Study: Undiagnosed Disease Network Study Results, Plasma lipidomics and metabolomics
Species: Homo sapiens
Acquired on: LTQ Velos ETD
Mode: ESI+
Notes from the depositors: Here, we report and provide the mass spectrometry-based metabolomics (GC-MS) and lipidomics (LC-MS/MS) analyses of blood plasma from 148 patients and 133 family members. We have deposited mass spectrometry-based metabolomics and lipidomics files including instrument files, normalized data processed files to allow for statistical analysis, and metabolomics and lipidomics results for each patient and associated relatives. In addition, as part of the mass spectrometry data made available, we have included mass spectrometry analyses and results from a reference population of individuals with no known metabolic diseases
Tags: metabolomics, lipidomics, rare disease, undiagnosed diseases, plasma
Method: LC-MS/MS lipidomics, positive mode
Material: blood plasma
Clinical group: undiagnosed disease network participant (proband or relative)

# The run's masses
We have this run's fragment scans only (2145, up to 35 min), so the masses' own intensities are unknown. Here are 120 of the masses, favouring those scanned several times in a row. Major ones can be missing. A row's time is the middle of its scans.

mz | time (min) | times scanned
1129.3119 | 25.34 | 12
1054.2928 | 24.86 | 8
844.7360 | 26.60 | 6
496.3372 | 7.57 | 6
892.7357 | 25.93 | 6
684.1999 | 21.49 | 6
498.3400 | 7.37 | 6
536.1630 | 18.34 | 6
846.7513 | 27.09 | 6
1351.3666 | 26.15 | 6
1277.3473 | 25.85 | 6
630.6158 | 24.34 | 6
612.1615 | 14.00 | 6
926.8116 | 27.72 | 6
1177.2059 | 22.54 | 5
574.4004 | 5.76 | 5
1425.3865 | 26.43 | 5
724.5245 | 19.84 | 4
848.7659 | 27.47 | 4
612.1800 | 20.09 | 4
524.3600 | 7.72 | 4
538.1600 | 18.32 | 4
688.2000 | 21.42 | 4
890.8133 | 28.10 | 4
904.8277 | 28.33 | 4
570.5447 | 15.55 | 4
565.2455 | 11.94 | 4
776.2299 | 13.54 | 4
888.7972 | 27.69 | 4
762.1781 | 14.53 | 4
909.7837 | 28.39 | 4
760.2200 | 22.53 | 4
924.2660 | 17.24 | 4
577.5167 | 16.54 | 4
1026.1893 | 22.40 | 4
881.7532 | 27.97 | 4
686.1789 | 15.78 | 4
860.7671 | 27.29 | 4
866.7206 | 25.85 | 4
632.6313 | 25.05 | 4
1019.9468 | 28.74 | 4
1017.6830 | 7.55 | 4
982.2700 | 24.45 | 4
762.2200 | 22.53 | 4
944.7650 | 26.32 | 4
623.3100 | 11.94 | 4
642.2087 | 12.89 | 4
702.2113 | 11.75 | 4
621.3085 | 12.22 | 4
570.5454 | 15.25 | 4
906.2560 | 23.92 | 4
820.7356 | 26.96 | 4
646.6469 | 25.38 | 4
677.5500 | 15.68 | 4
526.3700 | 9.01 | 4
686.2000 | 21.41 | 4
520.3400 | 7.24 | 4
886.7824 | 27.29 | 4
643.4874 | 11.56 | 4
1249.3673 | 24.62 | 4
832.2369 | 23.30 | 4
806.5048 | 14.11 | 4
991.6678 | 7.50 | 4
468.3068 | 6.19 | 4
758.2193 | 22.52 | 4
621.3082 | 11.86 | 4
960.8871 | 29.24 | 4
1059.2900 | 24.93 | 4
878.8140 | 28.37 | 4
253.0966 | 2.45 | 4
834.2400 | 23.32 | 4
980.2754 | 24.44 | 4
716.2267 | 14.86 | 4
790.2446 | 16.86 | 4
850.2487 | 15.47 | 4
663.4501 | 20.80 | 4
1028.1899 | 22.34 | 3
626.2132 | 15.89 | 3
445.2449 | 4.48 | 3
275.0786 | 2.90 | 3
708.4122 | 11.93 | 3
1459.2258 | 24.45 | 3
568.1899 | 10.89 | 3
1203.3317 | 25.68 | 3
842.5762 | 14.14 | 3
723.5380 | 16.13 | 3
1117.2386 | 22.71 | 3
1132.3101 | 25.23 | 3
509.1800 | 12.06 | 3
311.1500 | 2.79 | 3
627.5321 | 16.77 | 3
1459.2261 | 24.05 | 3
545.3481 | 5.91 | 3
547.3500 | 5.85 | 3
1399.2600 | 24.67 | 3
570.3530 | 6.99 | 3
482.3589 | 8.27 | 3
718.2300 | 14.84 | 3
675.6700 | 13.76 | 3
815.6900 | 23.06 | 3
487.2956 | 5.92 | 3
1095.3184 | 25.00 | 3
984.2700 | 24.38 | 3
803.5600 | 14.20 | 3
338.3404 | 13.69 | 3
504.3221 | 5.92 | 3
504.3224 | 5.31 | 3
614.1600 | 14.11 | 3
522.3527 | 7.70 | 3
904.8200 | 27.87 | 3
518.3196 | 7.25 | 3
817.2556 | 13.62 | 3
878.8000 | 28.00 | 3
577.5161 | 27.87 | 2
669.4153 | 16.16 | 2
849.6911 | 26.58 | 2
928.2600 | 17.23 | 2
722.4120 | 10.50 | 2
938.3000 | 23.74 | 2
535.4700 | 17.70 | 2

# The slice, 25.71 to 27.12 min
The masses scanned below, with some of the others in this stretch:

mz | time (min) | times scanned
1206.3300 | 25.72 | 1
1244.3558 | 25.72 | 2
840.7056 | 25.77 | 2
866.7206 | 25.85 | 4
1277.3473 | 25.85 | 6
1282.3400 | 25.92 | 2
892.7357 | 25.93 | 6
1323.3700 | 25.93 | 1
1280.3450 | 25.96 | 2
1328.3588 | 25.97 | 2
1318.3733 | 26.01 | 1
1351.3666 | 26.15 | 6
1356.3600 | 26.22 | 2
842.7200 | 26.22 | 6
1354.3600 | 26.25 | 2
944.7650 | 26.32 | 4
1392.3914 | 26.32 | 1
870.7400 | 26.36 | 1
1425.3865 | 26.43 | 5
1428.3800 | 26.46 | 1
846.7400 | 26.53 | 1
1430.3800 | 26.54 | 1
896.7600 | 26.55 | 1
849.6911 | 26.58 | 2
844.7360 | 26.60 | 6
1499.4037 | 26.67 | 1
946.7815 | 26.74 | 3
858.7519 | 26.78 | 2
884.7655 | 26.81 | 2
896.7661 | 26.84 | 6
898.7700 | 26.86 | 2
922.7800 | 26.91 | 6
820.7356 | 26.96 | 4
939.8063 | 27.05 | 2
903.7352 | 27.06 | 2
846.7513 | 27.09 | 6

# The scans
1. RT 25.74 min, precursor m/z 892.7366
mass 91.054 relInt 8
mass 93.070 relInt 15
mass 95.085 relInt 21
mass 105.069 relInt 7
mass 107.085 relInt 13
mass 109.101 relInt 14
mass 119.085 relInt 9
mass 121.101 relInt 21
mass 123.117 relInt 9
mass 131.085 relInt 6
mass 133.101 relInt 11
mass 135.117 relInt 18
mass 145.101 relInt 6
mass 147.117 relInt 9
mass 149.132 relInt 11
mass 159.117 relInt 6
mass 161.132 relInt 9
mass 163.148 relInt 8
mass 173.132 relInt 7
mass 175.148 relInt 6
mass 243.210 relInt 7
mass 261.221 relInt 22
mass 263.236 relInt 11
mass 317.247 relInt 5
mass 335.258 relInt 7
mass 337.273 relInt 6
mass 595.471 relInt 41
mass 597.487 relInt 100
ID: triacylglycerol; TG 54:8; C57H94O6; [M+NH4]+.

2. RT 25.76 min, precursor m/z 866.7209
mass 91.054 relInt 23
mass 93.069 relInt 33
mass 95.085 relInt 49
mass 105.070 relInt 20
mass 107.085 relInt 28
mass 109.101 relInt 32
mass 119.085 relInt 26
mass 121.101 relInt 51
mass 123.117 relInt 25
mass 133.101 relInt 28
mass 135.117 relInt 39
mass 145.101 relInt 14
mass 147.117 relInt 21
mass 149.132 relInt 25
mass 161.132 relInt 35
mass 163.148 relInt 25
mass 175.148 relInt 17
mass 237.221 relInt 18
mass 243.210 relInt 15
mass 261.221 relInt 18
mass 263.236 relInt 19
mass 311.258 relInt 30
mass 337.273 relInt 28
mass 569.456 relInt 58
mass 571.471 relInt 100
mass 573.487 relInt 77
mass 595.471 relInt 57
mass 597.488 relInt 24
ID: triacylglycerol; TG 52:7; C55H92O6; [M+NH4]+.

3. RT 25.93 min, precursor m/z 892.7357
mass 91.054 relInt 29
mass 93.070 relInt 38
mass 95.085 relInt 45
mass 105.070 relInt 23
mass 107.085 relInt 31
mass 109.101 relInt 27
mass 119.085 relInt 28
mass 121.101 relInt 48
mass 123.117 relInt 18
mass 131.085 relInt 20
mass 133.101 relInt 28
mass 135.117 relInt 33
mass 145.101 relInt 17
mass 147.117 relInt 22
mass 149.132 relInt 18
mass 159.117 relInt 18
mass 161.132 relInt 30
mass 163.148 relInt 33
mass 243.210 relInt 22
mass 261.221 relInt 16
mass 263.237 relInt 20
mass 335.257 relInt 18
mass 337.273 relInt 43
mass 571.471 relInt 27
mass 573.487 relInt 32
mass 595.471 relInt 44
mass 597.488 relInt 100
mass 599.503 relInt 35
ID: [M+NH4]+ of TG 54:8, C57H94O6 (rule-based lipid annotation).

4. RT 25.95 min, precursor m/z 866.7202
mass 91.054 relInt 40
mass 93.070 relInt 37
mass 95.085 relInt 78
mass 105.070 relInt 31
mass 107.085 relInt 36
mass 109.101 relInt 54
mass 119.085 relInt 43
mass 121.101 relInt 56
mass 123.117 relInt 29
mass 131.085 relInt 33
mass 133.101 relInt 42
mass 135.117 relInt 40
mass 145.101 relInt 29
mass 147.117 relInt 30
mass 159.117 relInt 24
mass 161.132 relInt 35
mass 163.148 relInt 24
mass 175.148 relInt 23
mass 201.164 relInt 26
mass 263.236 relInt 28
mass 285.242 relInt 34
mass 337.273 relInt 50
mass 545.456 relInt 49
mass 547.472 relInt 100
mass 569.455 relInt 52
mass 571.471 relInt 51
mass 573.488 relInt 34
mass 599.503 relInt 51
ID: Assigned product ions: 547.472 C35H63O4+, 95.085 C7H11+. [M+NH4]+ of TG 52:7, C55H92O6 (rule-based lipid annotation).

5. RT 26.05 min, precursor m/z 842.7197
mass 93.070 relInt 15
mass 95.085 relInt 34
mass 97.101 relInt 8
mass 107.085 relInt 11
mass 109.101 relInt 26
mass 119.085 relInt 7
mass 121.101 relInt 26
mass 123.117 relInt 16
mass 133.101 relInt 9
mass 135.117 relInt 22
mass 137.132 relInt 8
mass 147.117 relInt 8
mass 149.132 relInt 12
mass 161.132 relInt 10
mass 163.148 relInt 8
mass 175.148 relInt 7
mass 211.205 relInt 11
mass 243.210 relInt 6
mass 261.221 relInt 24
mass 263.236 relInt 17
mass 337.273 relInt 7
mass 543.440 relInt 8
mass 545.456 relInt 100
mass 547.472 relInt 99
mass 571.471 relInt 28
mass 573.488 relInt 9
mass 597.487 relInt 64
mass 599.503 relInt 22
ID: Fragments: 597.487 C39H65O4+, 547.472 C35H63O4+, 545.456 C35H61O4+, 95.085 C7H11+. Level 3: TG 50:5 | C53H92O6 | [M+NH4]+.

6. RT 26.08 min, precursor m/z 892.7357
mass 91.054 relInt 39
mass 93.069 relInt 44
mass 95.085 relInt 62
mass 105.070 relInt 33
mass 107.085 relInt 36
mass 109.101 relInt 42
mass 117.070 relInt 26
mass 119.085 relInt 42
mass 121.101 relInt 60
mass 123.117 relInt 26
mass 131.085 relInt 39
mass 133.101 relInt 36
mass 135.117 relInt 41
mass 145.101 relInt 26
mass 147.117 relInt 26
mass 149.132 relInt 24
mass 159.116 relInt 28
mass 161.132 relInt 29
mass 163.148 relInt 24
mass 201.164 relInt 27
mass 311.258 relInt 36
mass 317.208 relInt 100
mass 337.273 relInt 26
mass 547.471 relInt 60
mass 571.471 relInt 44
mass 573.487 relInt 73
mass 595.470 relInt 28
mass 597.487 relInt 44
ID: triacylglycerol; TG 54:8; C57H94O6; [M+NH4]+.

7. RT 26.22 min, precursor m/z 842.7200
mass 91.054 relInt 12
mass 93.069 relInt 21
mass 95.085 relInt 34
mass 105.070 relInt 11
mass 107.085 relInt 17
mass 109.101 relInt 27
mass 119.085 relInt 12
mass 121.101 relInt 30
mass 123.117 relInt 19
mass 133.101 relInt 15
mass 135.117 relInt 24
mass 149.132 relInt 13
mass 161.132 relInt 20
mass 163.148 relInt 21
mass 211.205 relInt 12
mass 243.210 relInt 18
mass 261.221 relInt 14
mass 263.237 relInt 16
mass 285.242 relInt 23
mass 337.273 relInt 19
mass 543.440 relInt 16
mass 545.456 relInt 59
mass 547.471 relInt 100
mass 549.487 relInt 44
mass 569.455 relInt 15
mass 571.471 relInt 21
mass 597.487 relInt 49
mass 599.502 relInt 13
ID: Peaks explained: 597.487 C39H65O4+, 549.487 C35H65O4+, 547.471 C35H63O4+, 545.456 C35H61O4+, 121.101 C9H13+, 95.085 C7H11+. [M+NH4]+ of TG 50:5, C53H92O6 (rule-based lipid annotation).

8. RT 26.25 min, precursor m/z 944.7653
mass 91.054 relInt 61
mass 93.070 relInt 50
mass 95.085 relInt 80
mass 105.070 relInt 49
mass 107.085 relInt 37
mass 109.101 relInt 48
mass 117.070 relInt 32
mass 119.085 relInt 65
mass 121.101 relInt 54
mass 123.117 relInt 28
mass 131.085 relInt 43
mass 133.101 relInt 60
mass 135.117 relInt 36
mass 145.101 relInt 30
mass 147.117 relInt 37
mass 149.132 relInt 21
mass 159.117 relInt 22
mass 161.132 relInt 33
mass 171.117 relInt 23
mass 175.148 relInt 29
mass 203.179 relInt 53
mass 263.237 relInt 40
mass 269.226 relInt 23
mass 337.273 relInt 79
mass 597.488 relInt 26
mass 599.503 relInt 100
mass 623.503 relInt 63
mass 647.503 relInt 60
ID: Fragments: 623.503 C41H67O4+, 599.503 C39H67O4+, 337.273 C21H37O3+, 119.085 C9H11+, 95.085 C7H11+, 91.054 C7H7+. Lipid: TG 58:10 (C61H98O6, [M+NH4]+). Only the total of carbons and double bonds is known.

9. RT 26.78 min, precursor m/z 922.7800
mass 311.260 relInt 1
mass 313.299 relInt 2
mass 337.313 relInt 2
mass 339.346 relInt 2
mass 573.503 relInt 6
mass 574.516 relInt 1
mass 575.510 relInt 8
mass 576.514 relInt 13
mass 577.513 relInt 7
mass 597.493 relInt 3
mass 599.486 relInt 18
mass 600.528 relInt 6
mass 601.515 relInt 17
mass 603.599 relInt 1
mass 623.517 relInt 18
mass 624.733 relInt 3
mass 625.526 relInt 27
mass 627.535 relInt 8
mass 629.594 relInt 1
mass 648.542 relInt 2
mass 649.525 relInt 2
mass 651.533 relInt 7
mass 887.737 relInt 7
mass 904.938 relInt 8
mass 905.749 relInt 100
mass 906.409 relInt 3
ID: Composition C59H104NO6+; not identified further.

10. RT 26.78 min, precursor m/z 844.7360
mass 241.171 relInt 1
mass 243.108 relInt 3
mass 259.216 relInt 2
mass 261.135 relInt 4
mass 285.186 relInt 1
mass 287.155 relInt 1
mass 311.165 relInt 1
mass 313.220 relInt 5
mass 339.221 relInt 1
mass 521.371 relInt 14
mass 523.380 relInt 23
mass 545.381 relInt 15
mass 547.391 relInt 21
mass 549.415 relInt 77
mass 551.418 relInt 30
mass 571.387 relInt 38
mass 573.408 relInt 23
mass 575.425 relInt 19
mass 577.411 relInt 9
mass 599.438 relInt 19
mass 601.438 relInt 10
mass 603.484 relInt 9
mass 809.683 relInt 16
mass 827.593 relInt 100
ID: Ion formula probably C53H98NO6+. A better scan would help confirm this. Much of the strong signal is not assigned to this ion.

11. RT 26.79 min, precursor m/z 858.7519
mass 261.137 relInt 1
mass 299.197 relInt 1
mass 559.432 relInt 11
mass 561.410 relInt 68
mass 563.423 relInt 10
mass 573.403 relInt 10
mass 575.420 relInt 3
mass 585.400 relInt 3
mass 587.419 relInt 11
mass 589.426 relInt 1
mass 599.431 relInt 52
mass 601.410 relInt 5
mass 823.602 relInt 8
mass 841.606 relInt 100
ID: Composition C54H100NO6+; not identified further. A better scan would help confirm this. Much of the strong signal is not assigned to this ion.

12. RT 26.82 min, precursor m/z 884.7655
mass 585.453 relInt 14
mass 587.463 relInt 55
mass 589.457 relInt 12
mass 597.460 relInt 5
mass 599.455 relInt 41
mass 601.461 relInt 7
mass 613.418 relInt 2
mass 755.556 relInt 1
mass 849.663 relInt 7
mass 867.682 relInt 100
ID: Ion formula probably C56H102NO6+. Much of the strong signal is not assigned to this ion.

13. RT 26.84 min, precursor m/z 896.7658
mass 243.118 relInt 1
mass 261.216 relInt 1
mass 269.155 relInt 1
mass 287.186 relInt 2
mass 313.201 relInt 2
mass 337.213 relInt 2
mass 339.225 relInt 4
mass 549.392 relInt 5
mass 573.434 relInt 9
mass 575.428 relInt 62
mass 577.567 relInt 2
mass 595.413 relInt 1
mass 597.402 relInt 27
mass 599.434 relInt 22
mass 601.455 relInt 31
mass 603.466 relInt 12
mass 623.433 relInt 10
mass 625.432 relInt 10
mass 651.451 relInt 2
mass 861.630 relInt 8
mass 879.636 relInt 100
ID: Ion formula probably C57H102NO6+. Much of the strong signal is not assigned to this ion.

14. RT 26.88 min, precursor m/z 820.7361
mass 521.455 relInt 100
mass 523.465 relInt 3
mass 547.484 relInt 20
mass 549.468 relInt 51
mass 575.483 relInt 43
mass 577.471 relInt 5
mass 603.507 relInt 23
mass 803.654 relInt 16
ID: Ion formula probably C51H98NO6+. A better scan would help confirm this. Much of the strong signal is not assigned to this ion.

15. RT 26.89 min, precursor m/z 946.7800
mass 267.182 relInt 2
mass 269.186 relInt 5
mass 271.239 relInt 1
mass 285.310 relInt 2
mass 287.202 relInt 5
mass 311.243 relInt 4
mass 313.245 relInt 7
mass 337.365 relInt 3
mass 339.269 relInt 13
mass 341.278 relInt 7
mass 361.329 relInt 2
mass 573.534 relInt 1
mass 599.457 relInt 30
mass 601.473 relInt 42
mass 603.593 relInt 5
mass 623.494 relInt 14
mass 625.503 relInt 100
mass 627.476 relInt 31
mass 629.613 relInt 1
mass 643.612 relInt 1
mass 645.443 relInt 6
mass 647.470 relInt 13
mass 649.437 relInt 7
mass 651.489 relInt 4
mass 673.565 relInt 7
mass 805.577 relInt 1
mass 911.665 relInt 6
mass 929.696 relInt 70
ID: Ion formula probably C61H104NO6+.

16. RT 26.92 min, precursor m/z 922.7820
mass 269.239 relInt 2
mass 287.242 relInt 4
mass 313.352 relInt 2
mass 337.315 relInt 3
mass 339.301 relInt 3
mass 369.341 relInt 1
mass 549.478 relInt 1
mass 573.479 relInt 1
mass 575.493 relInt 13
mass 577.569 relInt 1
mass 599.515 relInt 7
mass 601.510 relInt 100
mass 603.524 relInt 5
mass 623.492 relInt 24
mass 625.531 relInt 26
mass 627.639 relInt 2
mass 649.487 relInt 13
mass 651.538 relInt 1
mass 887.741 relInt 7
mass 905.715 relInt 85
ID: Ion formula probably C59H104NO6+. A better scan would help confirm this.

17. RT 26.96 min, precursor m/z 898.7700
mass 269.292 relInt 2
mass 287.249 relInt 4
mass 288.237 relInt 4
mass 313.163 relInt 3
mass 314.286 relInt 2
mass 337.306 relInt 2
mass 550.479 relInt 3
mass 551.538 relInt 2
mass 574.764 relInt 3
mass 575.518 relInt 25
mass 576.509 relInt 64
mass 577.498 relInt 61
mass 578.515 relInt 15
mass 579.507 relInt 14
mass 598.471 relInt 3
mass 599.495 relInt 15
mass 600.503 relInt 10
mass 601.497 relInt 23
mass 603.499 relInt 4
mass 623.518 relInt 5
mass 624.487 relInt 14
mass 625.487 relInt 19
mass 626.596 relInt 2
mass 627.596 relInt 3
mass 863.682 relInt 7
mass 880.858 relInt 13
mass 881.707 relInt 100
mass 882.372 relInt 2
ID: Ion formula probably C57H102NO6+. What was isolated is the M+2 isotope of that ion.

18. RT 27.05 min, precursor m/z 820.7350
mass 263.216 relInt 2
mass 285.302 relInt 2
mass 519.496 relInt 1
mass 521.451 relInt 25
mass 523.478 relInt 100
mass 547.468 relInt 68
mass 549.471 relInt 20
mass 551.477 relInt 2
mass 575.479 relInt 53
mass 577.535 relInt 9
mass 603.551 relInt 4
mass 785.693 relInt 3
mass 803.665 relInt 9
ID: Composition C51H98NO6+; not identified further.

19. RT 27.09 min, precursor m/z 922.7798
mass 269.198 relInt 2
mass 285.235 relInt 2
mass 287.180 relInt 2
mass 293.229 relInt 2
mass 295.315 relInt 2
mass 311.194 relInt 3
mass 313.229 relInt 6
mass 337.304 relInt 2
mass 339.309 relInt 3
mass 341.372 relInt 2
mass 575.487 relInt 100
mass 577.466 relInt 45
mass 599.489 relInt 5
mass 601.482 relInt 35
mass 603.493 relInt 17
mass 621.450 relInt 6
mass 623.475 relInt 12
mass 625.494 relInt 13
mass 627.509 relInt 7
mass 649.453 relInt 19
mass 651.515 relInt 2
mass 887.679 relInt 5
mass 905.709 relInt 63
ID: Ion formula probably C59H104NO6+. Class: Glycerolipids.

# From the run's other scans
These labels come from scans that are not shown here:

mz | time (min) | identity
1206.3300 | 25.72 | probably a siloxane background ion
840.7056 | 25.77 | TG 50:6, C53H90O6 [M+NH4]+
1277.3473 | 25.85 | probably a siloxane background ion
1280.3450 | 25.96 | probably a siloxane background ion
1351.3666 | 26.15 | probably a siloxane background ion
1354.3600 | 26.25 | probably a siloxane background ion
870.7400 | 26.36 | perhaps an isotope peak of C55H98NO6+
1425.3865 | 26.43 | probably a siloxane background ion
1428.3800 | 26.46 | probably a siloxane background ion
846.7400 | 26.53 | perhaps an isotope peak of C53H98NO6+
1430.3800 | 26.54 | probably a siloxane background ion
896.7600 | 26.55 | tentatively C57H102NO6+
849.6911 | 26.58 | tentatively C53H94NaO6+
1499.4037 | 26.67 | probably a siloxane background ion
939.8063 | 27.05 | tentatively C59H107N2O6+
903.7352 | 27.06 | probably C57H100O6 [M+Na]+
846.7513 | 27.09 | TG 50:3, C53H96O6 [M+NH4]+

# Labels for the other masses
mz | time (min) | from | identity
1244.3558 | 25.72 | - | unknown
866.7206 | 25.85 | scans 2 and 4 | TG 52:7, C55H92O6 [M+NH4]+
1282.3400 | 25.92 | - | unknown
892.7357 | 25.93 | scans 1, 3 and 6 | TG 54:8, C57H94O6 [M+NH4]+
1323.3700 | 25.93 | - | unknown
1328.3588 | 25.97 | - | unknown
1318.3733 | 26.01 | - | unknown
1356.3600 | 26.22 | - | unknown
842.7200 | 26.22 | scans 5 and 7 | TG 50:5, C53H92O6 [M+NH4]+
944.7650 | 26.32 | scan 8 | TG 58:10, C61H98O6 [M+NH4]+
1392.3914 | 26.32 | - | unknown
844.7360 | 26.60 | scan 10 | tentatively C53H98NO6+ (the spectrum may be mixed)
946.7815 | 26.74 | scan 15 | tentatively C61H104NO6+
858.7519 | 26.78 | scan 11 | probably C54H100NO6+ (the spectrum may be mixed)
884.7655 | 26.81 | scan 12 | tentatively C56H102NO6+ (the spectrum may be mixed)
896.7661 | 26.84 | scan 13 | tentatively C57H102NO6+ (the spectrum may be mixed)
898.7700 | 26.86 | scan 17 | perhaps an isotope peak of C57H102NO6+
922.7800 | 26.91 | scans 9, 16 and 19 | probably C59H104NO6+
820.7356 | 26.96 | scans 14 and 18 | tentatively C51H98NO6+ (the spectrum may be mixed)